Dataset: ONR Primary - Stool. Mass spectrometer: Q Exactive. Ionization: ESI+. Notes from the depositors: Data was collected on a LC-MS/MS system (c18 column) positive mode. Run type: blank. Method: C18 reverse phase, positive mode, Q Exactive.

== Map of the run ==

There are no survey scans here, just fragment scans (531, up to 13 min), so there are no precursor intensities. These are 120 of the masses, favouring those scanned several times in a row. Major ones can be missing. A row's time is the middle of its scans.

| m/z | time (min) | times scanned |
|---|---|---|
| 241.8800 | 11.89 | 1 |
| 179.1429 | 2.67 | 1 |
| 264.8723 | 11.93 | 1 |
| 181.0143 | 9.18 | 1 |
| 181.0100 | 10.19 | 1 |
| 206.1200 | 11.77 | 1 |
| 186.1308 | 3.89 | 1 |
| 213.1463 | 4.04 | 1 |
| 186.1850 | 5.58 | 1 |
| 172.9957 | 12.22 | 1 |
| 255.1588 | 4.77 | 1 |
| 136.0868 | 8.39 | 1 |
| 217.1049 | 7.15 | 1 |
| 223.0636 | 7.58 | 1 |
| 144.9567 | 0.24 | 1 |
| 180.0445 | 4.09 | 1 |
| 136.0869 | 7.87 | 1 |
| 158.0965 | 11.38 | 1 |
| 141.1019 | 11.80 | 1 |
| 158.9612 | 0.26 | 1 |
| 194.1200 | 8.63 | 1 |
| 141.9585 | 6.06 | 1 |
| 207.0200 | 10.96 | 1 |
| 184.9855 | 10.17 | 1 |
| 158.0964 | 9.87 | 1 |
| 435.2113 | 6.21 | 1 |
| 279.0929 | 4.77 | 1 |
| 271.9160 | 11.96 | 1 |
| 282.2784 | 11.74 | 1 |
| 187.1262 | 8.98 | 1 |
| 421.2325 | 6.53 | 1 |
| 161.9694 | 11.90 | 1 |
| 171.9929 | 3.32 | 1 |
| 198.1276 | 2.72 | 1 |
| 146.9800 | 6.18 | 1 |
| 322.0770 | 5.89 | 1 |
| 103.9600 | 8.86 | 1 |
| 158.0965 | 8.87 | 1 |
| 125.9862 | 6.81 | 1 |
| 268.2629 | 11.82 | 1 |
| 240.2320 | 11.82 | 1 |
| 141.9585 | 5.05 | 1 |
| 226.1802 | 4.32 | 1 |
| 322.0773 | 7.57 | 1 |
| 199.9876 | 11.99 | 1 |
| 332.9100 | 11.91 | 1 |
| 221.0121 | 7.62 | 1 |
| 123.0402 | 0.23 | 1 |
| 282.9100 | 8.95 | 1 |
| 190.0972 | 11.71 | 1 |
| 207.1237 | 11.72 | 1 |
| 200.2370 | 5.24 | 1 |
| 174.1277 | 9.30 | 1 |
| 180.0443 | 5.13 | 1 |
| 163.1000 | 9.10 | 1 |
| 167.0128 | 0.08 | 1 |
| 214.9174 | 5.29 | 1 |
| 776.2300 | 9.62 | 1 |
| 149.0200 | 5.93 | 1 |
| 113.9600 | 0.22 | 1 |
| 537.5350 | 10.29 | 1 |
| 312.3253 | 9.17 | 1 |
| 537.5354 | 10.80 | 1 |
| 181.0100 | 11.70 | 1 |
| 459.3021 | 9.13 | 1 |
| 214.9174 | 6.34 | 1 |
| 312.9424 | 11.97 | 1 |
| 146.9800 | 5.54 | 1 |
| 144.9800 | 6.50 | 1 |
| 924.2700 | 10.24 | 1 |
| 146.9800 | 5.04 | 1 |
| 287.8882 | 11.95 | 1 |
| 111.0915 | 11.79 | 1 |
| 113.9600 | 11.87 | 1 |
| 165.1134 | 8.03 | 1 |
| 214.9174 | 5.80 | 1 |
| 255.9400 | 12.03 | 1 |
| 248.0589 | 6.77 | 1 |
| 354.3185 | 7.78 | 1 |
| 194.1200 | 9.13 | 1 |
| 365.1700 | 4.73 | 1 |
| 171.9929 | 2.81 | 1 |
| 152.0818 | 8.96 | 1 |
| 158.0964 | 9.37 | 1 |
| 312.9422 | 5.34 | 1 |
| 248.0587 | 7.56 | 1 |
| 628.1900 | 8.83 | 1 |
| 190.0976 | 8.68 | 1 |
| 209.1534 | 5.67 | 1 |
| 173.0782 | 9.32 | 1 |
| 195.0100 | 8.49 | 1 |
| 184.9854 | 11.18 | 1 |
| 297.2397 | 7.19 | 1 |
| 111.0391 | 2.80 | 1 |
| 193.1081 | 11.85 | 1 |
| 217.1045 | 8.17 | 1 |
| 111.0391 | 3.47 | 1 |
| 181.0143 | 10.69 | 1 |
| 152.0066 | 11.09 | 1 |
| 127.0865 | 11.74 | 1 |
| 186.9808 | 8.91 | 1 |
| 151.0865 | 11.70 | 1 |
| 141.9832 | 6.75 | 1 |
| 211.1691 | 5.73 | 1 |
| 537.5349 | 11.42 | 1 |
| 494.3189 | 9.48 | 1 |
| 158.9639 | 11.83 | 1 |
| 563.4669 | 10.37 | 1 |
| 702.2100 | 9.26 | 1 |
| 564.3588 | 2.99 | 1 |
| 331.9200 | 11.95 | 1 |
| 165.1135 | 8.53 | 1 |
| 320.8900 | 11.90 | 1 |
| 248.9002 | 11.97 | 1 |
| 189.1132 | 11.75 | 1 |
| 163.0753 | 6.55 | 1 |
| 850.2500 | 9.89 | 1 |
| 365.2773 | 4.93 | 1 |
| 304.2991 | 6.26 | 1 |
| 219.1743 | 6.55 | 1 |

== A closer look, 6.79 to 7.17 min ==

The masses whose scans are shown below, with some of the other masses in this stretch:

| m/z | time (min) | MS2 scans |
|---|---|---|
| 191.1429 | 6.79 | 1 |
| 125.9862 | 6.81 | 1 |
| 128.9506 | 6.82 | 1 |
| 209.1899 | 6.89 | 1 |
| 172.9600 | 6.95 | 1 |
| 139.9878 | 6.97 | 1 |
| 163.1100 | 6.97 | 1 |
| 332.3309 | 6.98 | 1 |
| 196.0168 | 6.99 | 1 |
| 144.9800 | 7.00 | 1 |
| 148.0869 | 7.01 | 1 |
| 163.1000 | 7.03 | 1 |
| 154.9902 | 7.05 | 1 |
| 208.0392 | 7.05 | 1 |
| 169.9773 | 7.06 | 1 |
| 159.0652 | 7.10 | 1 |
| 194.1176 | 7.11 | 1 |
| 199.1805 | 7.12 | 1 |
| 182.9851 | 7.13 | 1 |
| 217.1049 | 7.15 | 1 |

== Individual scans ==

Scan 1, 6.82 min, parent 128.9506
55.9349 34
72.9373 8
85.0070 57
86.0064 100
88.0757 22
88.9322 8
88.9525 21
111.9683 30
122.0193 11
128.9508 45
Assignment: Likely inorganic or metal-containing ion. A better scan would help confirm this.

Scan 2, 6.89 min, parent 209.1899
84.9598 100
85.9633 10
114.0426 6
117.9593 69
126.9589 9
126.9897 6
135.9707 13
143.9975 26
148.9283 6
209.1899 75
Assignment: Tentative composition C14H25O+. A better scan would help confirm this. Some main peaks are unassigned, so the spectrum may be mixed.

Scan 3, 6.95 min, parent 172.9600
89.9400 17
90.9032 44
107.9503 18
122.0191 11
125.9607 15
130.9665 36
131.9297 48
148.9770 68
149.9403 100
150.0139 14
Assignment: Likely inorganic or metal-containing ion.

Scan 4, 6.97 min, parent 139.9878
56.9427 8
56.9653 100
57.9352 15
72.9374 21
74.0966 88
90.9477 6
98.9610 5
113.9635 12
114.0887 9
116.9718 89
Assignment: Likely inorganic or metal-containing ion.

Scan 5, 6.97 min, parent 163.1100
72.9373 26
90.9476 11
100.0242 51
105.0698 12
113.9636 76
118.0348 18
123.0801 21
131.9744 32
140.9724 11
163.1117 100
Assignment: No confident formula. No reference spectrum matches.

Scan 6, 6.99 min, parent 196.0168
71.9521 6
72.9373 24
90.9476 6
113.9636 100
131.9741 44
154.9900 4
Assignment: Likely inorganic or metal-containing ion.

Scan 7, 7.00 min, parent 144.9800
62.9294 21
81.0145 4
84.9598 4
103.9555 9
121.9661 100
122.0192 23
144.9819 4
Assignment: Likely inorganic or metal-containing ion.

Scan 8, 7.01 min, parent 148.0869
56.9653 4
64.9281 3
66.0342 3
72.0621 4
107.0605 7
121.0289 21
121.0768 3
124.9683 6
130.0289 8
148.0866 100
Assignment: Tentative composition C8H10N3+.

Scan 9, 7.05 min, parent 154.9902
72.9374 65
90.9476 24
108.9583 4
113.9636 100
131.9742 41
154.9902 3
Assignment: Likely inorganic or metal-containing ion.

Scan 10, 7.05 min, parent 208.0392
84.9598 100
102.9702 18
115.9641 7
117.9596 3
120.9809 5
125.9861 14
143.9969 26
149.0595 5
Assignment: Reads as calcium adduct ion (CaC7H10N3O2+).

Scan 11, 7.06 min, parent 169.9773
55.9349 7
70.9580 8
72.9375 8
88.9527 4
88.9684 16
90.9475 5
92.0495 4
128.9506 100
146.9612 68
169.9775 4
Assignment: Likely inorganic or metal-containing ion.

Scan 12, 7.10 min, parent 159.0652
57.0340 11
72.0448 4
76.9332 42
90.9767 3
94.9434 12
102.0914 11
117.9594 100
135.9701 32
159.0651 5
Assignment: Likely inorganic or metal-containing ion.

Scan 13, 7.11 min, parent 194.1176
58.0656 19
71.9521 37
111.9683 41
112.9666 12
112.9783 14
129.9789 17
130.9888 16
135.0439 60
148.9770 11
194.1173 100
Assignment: Tentatively (4-carboxyphenyl)methyl-trimethylazanium, C[N+](C)(C)Cc1ccc(C(=O)O)cc1 (C11H16NO2, [M]+).

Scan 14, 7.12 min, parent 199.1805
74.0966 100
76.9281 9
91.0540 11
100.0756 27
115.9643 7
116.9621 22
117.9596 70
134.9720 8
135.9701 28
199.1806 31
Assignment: Ion C11H23N2O+, likely [M+H]+ of C11H22N2O; structure open.
Structure candidates for C11H22N2O [M+H]+, most likely first:
0.30 3-cyclohexyl-1,1-diethylurea, CCN(CC)C(=O)NC1CCCCC1
0.70 other
Peak assignments:
74.0966 = C4H12N+ (loss of C7H11NO)
91.0540 = C7H7+
100.0756 = C5H10NO+ (loss of C6H13N)
199.1806 = precursor

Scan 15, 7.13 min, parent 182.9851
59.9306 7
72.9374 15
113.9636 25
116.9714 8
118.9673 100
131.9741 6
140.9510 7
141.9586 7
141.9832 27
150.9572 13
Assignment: Likely inorganic or metal-containing ion.

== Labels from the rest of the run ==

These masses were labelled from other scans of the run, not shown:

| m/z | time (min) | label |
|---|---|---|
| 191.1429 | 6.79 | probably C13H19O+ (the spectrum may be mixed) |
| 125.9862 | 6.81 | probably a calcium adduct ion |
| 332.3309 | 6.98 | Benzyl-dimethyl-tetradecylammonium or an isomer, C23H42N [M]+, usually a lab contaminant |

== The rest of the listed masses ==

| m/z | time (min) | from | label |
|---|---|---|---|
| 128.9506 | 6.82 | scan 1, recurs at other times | probably an inorganic or metal-containing ion (perhaps background, or a peak's tail) |
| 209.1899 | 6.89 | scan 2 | tentatively C14H25O+ (the spectrum may be mixed) |
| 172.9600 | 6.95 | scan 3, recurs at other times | probably an inorganic or metal-containing ion (perhaps background, or a peak's tail) |
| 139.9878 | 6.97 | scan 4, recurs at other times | probably an inorganic or metal-containing ion (perhaps background, or a peak's tail) |
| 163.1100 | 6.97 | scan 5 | no label |
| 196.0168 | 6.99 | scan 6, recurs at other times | probably an inorganic or metal-containing ion (perhaps background, or a peak's tail) |
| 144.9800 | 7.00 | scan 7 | probably an inorganic or metal-containing ion |
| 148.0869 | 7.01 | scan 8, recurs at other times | tentatively C8H10N3+ (perhaps background, or a peak's tail) |
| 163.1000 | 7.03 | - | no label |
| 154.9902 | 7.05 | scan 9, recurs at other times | probably an inorganic or metal-containing ion (perhaps background, or a peak's tail) |
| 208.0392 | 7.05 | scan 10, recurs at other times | probably a calcium adduct ion (perhaps background, or a peak's tail) |
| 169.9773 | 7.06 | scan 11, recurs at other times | probably an inorganic or metal-containing ion (perhaps background, or a peak's tail) |
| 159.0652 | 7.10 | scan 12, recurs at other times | probably an inorganic or metal-containing ion (perhaps background, or a peak's tail) |
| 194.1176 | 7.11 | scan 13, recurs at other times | tentatively (4-carboxyphenyl)methyl-trimethylazanium, C11H16NO2 [M]+, usually a lab contaminant (perhaps background, or a peak's tail) |
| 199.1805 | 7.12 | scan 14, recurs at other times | probably C11H22N2O [M+H]+ (perhaps background, or a peak's tail) |
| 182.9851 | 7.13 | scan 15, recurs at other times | probably an inorganic or metal-containing ion (perhaps background, or a peak's tail) |
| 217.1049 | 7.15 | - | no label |